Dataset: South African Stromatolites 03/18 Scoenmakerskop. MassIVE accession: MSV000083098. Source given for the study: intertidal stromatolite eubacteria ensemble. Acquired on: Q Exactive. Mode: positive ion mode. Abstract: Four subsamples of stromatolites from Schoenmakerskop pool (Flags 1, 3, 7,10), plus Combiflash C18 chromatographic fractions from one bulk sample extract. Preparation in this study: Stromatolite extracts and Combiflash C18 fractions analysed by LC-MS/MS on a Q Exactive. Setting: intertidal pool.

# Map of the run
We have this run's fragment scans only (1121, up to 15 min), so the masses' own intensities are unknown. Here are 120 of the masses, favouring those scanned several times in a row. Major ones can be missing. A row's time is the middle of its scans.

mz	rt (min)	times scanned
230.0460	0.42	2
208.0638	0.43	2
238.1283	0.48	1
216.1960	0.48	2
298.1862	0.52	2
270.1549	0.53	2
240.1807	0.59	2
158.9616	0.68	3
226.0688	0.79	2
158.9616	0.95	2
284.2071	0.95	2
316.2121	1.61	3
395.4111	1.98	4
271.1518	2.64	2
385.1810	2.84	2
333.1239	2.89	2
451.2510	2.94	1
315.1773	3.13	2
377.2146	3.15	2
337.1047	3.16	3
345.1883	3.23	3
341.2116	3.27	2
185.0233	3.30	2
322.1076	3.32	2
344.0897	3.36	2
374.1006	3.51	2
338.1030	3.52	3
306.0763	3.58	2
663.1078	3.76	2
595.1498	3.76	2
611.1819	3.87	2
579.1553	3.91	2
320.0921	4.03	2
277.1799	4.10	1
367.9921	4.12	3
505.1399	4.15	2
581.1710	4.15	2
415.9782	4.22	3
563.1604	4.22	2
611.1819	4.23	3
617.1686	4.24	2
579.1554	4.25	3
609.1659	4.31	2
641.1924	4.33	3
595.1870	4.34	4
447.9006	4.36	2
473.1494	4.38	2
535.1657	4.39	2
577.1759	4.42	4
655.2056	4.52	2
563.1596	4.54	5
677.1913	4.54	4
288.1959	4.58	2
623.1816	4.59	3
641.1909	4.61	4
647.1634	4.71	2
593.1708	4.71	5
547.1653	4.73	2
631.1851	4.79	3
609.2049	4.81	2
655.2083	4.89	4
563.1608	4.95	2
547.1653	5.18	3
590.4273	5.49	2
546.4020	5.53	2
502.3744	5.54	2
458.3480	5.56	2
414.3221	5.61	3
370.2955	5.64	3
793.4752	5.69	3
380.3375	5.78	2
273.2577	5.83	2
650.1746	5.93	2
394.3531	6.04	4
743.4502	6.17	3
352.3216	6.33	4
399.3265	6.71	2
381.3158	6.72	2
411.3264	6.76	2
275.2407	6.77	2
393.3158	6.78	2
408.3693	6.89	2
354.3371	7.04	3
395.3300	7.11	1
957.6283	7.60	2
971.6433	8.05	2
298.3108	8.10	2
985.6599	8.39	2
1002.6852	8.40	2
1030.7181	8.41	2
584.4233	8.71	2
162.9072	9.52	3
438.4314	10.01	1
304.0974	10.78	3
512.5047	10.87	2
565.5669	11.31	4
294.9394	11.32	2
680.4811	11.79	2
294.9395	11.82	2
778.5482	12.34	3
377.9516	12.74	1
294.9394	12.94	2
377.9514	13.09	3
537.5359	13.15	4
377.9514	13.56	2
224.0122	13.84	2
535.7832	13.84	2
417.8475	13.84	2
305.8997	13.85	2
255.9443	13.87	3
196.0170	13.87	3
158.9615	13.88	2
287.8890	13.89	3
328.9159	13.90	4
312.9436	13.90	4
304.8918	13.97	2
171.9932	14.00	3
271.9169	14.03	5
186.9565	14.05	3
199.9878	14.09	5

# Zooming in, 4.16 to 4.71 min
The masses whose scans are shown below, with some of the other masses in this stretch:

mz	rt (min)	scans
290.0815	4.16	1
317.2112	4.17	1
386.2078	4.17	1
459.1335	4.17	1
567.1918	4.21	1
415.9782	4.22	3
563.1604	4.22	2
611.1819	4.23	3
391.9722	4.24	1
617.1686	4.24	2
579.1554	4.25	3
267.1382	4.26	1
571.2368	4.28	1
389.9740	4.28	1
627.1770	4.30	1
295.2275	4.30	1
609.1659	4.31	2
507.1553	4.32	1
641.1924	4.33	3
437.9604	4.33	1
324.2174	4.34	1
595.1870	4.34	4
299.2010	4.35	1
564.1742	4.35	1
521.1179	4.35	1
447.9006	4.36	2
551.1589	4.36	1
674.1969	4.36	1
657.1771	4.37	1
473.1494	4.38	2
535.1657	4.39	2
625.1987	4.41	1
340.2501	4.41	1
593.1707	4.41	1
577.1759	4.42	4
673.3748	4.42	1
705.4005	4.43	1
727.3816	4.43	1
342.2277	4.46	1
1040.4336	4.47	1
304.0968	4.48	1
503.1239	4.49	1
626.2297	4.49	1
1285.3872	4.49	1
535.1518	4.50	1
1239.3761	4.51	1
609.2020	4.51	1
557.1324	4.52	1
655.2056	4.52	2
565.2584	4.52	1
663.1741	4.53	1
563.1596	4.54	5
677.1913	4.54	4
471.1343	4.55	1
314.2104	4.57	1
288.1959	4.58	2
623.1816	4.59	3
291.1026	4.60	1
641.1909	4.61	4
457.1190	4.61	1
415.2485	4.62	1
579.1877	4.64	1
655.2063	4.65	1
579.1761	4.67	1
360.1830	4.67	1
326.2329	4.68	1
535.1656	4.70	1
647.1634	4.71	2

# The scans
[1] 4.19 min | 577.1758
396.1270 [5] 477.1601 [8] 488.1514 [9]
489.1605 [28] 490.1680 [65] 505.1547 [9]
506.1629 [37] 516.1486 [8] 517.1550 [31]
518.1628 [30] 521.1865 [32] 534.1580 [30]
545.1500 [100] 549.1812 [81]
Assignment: Tentative composition C37H25N2O5+. Confidence 0.52.
Assigned peaks:
477.1601 C33H21N2O2+
488.1514 C31H22NO5+ loss of C6H3N
489.1605 C34H21N2O2+ loss of C3H4O3
490.1680 C34H22N2O2+•
505.1547 C34H21N2O3+ loss of C3H4O2
506.1629 C34H22N2O3+•
517.1550 C35H21N2O3+ loss of C2H4O2
518.1628 C35H22N2O3+•
521.1865 C35H25N2O3+ loss of C2O2
534.1580 C35H22N2O4+•
545.1500 C36H21N2O4+ loss of CH4O
549.1812 C36H25N2O4+ loss of CO

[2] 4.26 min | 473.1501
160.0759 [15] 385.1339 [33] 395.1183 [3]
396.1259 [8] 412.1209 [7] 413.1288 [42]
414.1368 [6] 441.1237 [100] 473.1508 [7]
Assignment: Losses from the precursor: CH4O to 441.1237, C2H4O2 to 413.1288. Tentative formulas, best first: C30H21N2O4+, score 0.44.

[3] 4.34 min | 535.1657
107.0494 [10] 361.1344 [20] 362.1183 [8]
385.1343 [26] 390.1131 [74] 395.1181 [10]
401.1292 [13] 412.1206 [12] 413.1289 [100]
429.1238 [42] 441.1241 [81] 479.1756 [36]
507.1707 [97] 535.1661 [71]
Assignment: Likely formula C35H22N2O4 ([M+H]+, ion C35H23N2O4+). Confidence 0.94.
Assigned peaks:
107.0494 C7H7O+
361.1344 C25H17N2O+
362.1183 C25H16NO2+
385.1343 C27H17N2O+
390.1131 C26H16NO3+
395.1181 C28H15N2O+
401.1292 C27H17N2O2+
412.1206 C28H16N2O2+•
413.1289 C28H17N2O2+
429.1238 C28H17N2O3+
441.1241 C29H17N2O3+ loss of C6H6O
479.1756 C33H23N2O2+ loss of C2O2
507.1707 C34H23N2O3+ loss of CO
535.1661 C35H23N2O4+ precursor
Chance of each structure for C35H22N2O4 [M+H]+:
O=C1C(=Cc2ccc(O)cc2)c2[nH]c3ccccc3c2C1=C1C(=O)C(c2ccc(O)cc2)c2[nH]c3ccccc3c21 (in silico) (14%)
something else (86%)

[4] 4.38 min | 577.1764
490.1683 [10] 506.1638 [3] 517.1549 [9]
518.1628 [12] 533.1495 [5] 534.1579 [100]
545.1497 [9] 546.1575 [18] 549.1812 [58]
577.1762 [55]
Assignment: Ion formula C37H25N2O5+; adduct and structure open. This ion alone may not settle the call. Confidence 0.93.
Assigned peaks:
490.1683 C34H22N2O2+•
517.1549 C35H21N2O3+ loss of C2H4O2
518.1628 C35H22N2O3+•
533.1495 C35H21N2O4+ loss of C2H4O
534.1579 C35H22N2O4+•
545.1497 C36H21N2O4+ loss of CH4O
546.1575 C36H22N2O4+•
549.1812 C36H25N2O4+ loss of CO
577.1762 C37H25N2O5+ precursor

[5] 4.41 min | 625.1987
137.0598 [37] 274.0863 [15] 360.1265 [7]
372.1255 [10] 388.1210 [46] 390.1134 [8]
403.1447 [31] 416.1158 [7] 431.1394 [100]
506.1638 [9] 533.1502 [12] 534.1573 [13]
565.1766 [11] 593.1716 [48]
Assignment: Likely formula C38H28N2O7 ([M+H]+, ion C38H29N2O7+). Confidence 0.93.
Assigned peaks:
137.0598 C8H9O2+
274.0863 C18H12NO2+
388.1210 C26H16N2O2+•
390.1134 C26H16NO3+
403.1447 C27H19N2O2+
431.1394 C28H19N2O3+
533.1502 C35H21N2O4+ loss of C3H8O3
565.1766 C36H25N2O5+ loss of C2H4O2
593.1716 C37H25N2O6+ loss of CH4O
Chance of each structure for C38H28N2O7 [M+H]+:
COC(c1ccc(O)cc1)C1(OC)C(=O)C(=C2C(=O)C(=Cc3ccc(O)cc3O)c3[nH]c4ccccc4c32)c2c1[nH]c1ccccc21 (in silico) (11%)
COC(c1ccc(O)cc1)C1(OC)C(=O)C(=C2C(=O)C(=Cc3ccc(O)c(O)c3)c3[nH]c4ccccc4c32)c2c1[nH]c1ccccc21 (in silico) (3%)
something else (86%)

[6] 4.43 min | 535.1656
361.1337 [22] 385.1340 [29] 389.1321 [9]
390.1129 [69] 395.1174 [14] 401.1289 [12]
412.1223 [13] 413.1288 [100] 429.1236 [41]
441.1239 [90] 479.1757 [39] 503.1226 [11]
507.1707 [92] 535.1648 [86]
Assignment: Likely formula C35H22N2O4 ([M+H]+, ion C35H23N2O4+). Confidence 0.93.
Assigned peaks:
361.1337 C25H17N2O+
385.1340 C27H17N2O+
389.1321 C31H17+
390.1129 C26H16NO3+
395.1174 C28H15N2O+
401.1289 C27H17N2O2+
412.1223 C28H16N2O2+•
413.1288 C28H17N2O2+
429.1236 C28H17N2O3+
441.1239 C29H17N2O3+ loss of C6H6O
479.1757 C33H23N2O2+ loss of C2O2
507.1707 C34H23N2O3+ loss of CO
535.1648 C35H23N2O4+ precursor
Chance of each structure for C35H22N2O4 [M+H]+:
O=C1C(=Cc2ccc(O)cc2)c2[nH]c3ccccc3c2C1=C1C(=O)C(c2ccc(O)cc2)c2[nH]c3ccccc3c21 (in silico) (14%)
something else (86%)

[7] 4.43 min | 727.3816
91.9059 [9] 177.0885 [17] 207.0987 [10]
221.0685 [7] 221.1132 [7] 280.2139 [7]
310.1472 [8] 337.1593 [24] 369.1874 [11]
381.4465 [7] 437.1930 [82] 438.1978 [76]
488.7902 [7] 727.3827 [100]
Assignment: Tentative formulas, best first: C34H60N2NaO11S+, score 0.33.

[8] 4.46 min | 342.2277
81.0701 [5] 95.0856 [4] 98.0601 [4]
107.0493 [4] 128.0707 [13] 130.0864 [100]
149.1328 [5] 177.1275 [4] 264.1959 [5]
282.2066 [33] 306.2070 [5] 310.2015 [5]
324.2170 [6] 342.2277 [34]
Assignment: Ion formula C18H32NO5+; adduct and structure open. Confidence 0.99.
Assigned peaks:
81.0701 C6H9+
98.0601 C5H8NO+
128.0707 C6H10NO2+
130.0864 C6H12NO2+
149.1328 C11H17+
264.1959 C16H26NO2+ loss of C2H6O3
282.2066 C16H28NO3+ loss of C2H4O2
306.2070 C18H28NO3+ loss of 2 H2O
310.2015 C17H28NO4+ loss of CH4O
324.2170 C18H30NO4+ loss of H2O
342.2277 C18H32NO5+ precursor

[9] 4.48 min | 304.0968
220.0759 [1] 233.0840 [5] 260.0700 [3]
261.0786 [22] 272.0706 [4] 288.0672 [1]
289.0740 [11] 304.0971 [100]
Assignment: Likely formula C19H13NO3 ([M+H]+, ion C19H14NO3+). Confidence 0.88.
Assigned peaks:
233.0840 C16H11NO+•
260.0700 C17H10NO2+ loss of C2H4O
261.0786 C17H11NO2+•
272.0706 C18H10NO2+ loss of CH4O
289.0740 C18H11NO3+•
304.0971 C19H14NO3+ precursor
Chance of each structure for C19H13NO3 [M+H]+:
8-(1H-indol-3-yl)-2-methoxynaphthalene-1,4-dione, COC1=CC(=O)c2cccc(-c3c[nH]c4ccccc34)c2C1=O (30%)
something else (70%)

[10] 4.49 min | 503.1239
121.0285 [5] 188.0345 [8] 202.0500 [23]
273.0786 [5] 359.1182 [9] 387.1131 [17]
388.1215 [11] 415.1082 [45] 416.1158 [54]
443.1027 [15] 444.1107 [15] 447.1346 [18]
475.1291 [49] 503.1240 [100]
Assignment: Losses from the precursor: CO to 475.1291, C2H4O2 to 443.1027. Tentative formulas, best first: C30H19N2O6+, score 0.29.

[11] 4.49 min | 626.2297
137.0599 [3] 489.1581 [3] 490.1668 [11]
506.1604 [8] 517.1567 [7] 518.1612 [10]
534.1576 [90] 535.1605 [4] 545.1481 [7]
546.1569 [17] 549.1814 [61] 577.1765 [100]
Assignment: Tentative composition C38H32N3O6+. This ion alone may not settle the call. Confidence 0.88.
Assigned peaks:
490.1668 C31H24NO5+
506.1604 C31H24NO6+
517.1567 C35H21N2O3+
518.1612 C32H24NO6+
534.1576 C35H22N2O4+•
545.1481 C36H21N2O4+
546.1569 C36H22N2O4+•
549.1814 C36H25N2O4+ loss of C2H7NO2
577.1765 C37H25N2O5+

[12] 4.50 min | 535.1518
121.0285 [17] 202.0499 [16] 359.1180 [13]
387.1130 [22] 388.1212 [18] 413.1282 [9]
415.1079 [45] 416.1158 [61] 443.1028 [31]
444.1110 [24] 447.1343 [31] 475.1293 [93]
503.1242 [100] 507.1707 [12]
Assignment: Likely formula C31H22N2O7 ([M+H]+, ion C31H23N2O7+). Confidence 0.99.
Assigned peaks:
121.0285 C7H5O2+
202.0499 C11H8NO3+
359.1180 C25H15N2O+
387.1130 C26H15N2O2+
388.1212 C26H16N2O2+•
413.1282 C28H17N2O2+
415.1079 C27H15N2O3+
416.1158 C27H16N2O3+•
443.1028 C28H15N2O4+ loss of C3H8O3
444.1110 C28H16N2O4+•
447.1343 C28H19N2O4+ loss of C3H4O3
475.1293 C29H19N2O5+ loss of C2H4O2
503.1242 C30H19N2O6+ loss of CH4O

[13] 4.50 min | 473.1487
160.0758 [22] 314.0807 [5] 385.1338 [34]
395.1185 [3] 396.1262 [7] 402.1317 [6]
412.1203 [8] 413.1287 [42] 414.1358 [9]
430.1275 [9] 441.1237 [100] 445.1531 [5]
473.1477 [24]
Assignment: Losses from the precursor: CH4O to 441.1237, C2H4O2 to 413.1287.

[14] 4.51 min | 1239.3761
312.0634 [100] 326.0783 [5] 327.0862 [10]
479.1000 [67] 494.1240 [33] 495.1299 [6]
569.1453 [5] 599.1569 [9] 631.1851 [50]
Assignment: Likely formula C38H28N2O6 ([2M+Na]+, ion C76H56N4NaO12+). This ion alone may not settle the call. Confidence 0.83.
Assigned peaks:
312.0634 C18H11NNaO3+
494.1240 C29H20NO7+

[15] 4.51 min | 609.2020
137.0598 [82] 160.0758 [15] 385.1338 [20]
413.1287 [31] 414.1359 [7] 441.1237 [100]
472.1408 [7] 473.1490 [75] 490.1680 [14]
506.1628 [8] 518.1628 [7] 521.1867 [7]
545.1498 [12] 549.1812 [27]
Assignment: Appears at about the same time as scan 14, and together they fit one molecule, C38H28N2O6, as [2M+Na]+ there and [M+H]+ here. Tentatively COC(c1ccc(O)cc1)C1(OC)C(=O)C(=C2C(=O)C(=Cc3ccc(O)cc3)c3[nH]c4ccccc4c32)c2c1[nH]c1ccccc21 or a related isomer (C38H28N2O6, [M+H]+). Confidence 0.51.
Assigned peaks:
137.0598 C8H9O2+
160.0758 C10H10NO+
385.1338 C27H17N2O+
413.1287 C28H17N2O2+
441.1237 C29H17N2O3+
473.1490 C30H21N2O4+
490.1680 C34H22N2O2+•
521.1867 C35H25N2O3+ loss of C3H4O3
545.1498 C36H21N2O4+
549.1812 C36H25N2O4+ loss of C2H4O2
Chance of each structure for C38H28N2O6 [M+H]+:
COC(c1ccc(O)cc1)C1(OC)C(=O)C(=C2C(=O)C(=Cc3ccc(O)cc3)c3[nH]c4ccccc4c32)c2c1[nH]c1ccccc21 (41%)
something else (59%)

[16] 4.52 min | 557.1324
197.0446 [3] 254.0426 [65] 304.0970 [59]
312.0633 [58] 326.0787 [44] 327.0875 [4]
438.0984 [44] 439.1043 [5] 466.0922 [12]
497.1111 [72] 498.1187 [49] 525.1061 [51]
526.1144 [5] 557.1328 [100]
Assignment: Elutes with scan 12, and the two masses fit one molecule, C31H22N2O7, as [M+H]+ there and [M+Na]+ here. So this ion is probably C31H22N2NaO7+.
Assigned peaks:
197.0446 C9H9O5+
254.0426 C12H9NNaO4+
304.0970 C19H14NO3+
312.0633 C18H11NNaO3+
326.0787 C19H13NNaO3+
327.0875 C18H15O6+
438.0984 C26H16NO6+
466.0922 C27H16NO7+ loss of C4H6NNa
497.1111 C29H18N2NaO5+ loss of C2H4O2
498.1187 C29H19N2NaO5+•
525.1061 C30H18N2NaO6+ loss of CH4O
557.1328 C31H22N2NaO7+ precursor

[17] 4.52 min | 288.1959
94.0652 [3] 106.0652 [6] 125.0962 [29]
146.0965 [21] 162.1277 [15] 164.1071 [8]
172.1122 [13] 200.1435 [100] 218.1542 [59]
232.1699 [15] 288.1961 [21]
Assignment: Ion formula C18H26NO2+; adduct and structure open. Confidence 0.99.
Assigned peaks:
106.0652 C7H8N+
125.0962 C8H13O+
146.0965 C10H12N+
162.1277 C11H16N+
164.1071 C10H14NO+
172.1122 C12H14N+
200.1435 C14H18N+ loss of C4H8O2
218.1542 C14H20NO+ loss of C4H6O
232.1699 C15H22NO+ loss of C3H4O
288.1961 C18H26NO2+ precursor

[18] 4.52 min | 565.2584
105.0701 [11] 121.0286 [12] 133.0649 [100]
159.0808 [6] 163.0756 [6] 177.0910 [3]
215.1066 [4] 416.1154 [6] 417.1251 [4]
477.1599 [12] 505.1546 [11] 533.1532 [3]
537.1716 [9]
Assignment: By mass alone: 105.0701 C8H9+. Tentative formulas, best first: C28H41N2O8S+, score 0.08.

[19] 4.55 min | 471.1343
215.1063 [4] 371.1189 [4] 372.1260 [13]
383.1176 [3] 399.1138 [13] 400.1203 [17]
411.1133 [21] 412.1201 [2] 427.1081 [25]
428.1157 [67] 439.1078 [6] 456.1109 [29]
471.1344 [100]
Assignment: Losses from the precursor: C2H4O2 to 411.1133. Tentative formulas, best first: C17H27O15+, score 0.63; C30H19N2O4+, score 0.16; C21H29O8P2+, score 0.09. The first would be C17H26O15 as [M+H]+. If C17H27O15+: peaks explained: 439.1078 C16H23O14+, 427.1081 C15H23O14+, 411.1133 C15H23O13+, 399.1138 C14H23O13+, 383.1176 C14H23O12+, 371.1189 C13H23O12+, 215.1063 C14H15O2+.

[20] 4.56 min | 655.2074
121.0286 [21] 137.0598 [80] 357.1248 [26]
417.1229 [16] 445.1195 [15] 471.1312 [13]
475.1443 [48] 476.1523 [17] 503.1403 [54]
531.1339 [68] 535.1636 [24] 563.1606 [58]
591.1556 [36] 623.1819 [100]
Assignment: Likely formula C39H30N2O8 ([M+H]+, ion C39H31N2O8+). Confidence 0.96.
Assigned peaks:
121.0286 C7H5O2+
137.0598 C8H9O2+
357.1248 C22H17N2O3+
417.1229 C27H17N2O3+
445.1195 C28H17N2O4+
471.1312 C27H21NO7+•
475.1443 C33H19N2O2+
476.1523 C33H20N2O2+•
503.1403 C34H19N2O3+
531.1339 C32H21NO7+•
535.1636 C32H25NO7+•
563.1606 C36H23N2O5+ loss of C3H8O3
591.1556 C37H23N2O6+
623.1819 C38H27N2O7+ loss of CH4O

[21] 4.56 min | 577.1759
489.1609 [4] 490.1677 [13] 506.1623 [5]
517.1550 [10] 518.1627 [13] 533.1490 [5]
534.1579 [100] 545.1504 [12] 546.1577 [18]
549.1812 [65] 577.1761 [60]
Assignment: Losses from the precursor: CO to 549.1812, CH4O to 545.1504, C2H4O2 to 517.1550. Tentative formulas, best first: C24H33O16+, score 0.64. If C24H33O16+: fragment formulas: 549.1812 C23H33O15+, 545.1504 C23H29O15+, 533.1490 C22H29O15+, 517.1550 C22H29O14+.

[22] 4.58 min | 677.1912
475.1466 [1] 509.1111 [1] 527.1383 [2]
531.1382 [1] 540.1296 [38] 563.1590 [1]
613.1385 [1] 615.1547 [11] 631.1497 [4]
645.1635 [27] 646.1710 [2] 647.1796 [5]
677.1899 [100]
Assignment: Losses from the precursor: CH2O to 647.1796, CH4O to 645.1635, C2H6O to 631.1497. Tentative formulas, best first: C37H35NaO9P+, score 0.13.

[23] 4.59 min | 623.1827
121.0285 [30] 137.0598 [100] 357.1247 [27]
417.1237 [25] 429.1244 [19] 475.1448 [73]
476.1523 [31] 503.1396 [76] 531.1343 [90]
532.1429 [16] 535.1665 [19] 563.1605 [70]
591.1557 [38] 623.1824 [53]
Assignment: Tentative composition C38H27N2O7+. Confidence 0.63.
Assigned peaks:
121.0285 C7H5O2+
137.0598 C8H9O2+
357.1247 C22H17N2O3+
417.1237 C27H17N2O3+
429.1244 C28H17N2O3+
475.1448 C33H19N2O2+
476.1523 C33H20N2O2+•
503.1396 C34H19N2O3+
531.1343 C35H19N2O4+ loss of C3H8O3
532.1429 C35H20N2O4+•
535.1665 C35H23N2O4+ loss of C3H4O3
563.1605 C36H23N2O5+ loss of C2H4O2
591.1557 C37H23N2O6+ loss of CH4O
623.1824 C38H27N2O7+ precursor

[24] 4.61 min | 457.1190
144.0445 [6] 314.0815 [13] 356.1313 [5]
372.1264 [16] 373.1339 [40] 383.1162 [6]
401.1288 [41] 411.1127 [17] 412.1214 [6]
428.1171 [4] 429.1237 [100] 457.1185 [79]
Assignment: Likely formula C29H16N2O4 ([M+H]+, ion C29H17N2O4+). Confidence 0.81.
Assigned peaks:
144.0445 C9H6NO+
314.0815 C20H12NO3+
372.1264 C26H16N2O+•
373.1339 C26H17N2O+ loss of C3O3
401.1288 C27H17N2O2+ loss of C2O2
411.1127 C28H15N2O2+ loss of CH2O2
429.1237 C28H17N2O3+ loss of CO
457.1185 C29H17N2O4+ precursor

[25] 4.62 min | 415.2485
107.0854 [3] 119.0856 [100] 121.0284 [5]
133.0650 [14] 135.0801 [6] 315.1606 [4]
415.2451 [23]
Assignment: Precursor ion composition C25H35O5+; no structure assigned.
Assigned peaks:
119.0856 C9H11+
121.0284 C7H5O2+
133.0650 C9H9O+
135.0801 C9H11O+
315.1606 C19H23O4+
415.2451 C25H35O5+ precursor

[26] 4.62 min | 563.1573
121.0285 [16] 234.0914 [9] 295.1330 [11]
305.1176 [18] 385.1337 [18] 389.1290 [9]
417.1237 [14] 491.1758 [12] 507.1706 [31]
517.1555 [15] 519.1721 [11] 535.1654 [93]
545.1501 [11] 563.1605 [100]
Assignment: Formula only (level 4): ion C29H20FN8O4+; adduct uncertain.
Assigned peaks:
121.0285 C7H5O2+
234.0914 C16H12NO+
491.1758 C27H20FN8O+ loss of C2O3
507.1706 C27H20FN8O2+ loss of C2O2
517.1555 C28H18FN8O2+ loss of CH2O2
535.1654 C28H20FN8O3+ loss of CO
545.1501 C29H18FN8O3+ loss of H2O
563.1605 C29H20FN8O4+ precursor

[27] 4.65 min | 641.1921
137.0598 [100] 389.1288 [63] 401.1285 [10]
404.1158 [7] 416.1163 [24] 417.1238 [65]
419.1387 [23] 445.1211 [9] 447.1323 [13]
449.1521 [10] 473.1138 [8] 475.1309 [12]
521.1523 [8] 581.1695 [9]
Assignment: Tentative composition C38H29N2O8+. Confidence 0.67.
Assigned peaks:
137.0598 C8H9O2+
389.1288 C26H17N2O2+
401.1285 C27H17N2O2+
416.1163 C27H16N2O3+•
417.1238 C27H17N2O3+
419.1387 C27H19N2O3+
445.1211 C33H17O2+
447.1323 C25H21NO7+•
473.1138 C29H17N2O5+
475.1309 C29H19N2O5+
581.1695 C36H25N2O6+ loss of C2H4O2

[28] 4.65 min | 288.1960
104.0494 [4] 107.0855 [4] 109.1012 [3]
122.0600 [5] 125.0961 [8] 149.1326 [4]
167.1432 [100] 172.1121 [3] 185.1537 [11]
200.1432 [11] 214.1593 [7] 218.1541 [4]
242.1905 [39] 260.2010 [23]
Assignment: Ion formula C18H26NO2+; adduct and structure open. Confidence 0.99.
Assigned peaks:
122.0600 C7H8NO+
125.0961 C8H13O+
149.1326 C11H17+
167.1432 C11H19O+
185.1537 C11H21O2+
200.1432 C14H18N+ loss of C4H8O2
214.1593 C15H20N+ loss of C3H6O2
242.1905 C17H24N+ loss of CH2O2
260.2010 C17H26NO+ loss of CO

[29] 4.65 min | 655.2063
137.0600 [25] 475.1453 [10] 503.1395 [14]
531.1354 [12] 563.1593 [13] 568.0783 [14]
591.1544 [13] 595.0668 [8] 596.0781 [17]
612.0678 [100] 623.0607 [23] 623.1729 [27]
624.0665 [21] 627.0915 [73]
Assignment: Tentative composition C39H31N2O8+. This scan alone may not settle the call. Some main peaks are unassigned, so the spectrum may be mixed.

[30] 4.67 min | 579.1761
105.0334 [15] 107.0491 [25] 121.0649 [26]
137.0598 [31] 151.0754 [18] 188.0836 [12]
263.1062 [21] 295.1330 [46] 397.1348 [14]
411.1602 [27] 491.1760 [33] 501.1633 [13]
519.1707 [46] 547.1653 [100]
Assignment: By mass alone: 121.0649 C8H9O+, 107.0491 C7H7O+.

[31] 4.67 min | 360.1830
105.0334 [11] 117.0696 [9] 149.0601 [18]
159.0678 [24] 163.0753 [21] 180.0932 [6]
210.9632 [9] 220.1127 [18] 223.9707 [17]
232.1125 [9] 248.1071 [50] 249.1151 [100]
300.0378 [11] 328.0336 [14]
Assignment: By mass alone: 117.0696 C9H9+. Tentative formulas, best first: C17H30NO5S+, score 0.21.

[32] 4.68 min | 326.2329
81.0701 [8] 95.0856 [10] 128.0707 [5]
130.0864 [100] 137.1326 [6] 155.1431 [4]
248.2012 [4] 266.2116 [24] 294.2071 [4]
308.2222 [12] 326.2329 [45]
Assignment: Ion formula C18H32NO4+; adduct and structure open. Confidence 1.00.
Assigned peaks:
81.0701 C6H9+
95.0856 C7H11+
128.0707 C6H10NO2+
130.0864 C6H12NO2+
137.1326 C10H17+
155.1431 C10H19O+
266.2116 C16H28NO2+ loss of C2H4O2
294.2071 C17H28NO3+ loss of CH4O
308.2222 C18H30NO3+ loss of H2O
326.2329 C18H32NO4+ precursor

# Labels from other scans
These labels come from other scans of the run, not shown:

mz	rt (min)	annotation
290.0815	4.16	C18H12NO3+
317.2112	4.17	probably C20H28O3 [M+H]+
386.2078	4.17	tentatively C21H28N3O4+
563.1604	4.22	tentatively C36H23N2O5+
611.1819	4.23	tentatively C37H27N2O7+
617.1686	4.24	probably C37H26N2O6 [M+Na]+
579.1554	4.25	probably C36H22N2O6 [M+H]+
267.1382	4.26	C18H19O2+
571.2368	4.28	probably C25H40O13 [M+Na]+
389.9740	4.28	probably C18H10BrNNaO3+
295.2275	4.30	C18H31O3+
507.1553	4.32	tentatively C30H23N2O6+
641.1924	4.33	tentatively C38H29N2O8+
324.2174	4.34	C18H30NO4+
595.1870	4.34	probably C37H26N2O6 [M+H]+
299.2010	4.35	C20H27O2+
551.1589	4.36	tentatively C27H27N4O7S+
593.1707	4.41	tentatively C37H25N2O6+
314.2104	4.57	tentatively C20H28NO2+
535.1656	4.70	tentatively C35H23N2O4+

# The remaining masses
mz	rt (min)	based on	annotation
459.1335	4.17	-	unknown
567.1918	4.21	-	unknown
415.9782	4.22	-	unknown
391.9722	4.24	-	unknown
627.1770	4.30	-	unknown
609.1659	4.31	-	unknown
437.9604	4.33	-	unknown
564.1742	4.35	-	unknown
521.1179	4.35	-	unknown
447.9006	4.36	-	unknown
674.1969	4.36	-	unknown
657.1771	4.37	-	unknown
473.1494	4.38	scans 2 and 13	unknown
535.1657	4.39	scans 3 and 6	probably C35H22N2O4 [M+H]+
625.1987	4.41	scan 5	probably C38H28N2O7 [M+H]+
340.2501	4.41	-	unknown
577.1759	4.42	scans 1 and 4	tentatively C37H25N2O5+
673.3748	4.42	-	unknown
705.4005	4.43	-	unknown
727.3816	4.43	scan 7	unknown
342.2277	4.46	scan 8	C18H32NO5+
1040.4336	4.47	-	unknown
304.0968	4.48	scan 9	probably C19H13NO3 [M+H]+
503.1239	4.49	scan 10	unknown
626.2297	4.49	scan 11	tentatively C38H32N3O6+
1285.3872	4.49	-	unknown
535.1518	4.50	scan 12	probably C31H22N2O7 [M+H]+
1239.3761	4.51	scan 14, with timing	probably [2M+Na]+ of the molecule that gives 609.2020 (C38H28N2O6)
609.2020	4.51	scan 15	tentatively COC(c1ccc(O)cc1)C1(OC)C(=O)C(=C2C(=O)C(=Cc3ccc(O)cc3)c3[nH]c4ccccc4c32)c2c1[nH]c1ccccc21 or an isomer, C38H28N2O6 [M+H]+
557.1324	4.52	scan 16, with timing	probably [M+Na]+ of the molecule that gives 535.1518 (C31H22N2O7)
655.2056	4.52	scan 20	probably C39H30N2O8 [M+H]+
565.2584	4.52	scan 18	unknown
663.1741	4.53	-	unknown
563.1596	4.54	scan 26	C29H20FN8O4+
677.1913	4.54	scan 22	unknown
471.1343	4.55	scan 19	unknown
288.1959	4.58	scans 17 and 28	C18H26NO2+
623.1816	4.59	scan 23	tentatively C38H27N2O7+
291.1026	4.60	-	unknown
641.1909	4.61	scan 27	tentatively C38H29N2O8+
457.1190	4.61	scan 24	probably C29H16N2O4 [M+H]+
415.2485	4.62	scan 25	C25H35O5+
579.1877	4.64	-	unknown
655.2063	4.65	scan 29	tentatively C39H31N2O8+ (the spectrum may be mixed)
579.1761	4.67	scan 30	unknown
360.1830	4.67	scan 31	unknown
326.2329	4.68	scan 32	C18H32NO4+
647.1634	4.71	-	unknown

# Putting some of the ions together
- At 4.50 min, 2 masses probably come from one molecule, C31H22N2O7: 535.1518 [M+H]+ and 557.1324 [M+Na]+.
- At 4.51 min, 2 masses probably come from one molecule, tentatively COC(c1ccc(O)cc1)C1(OC)C(=O)C(=C2C(=O)C(=Cc3ccc(O)cc3)c3[nH]c4ccccc4c32)c2c1[nH]c1ccccc21 or an isomer (C38H28N2O6): 609.2020 [M+H]+ and 1239.3761 [2M+Na]+.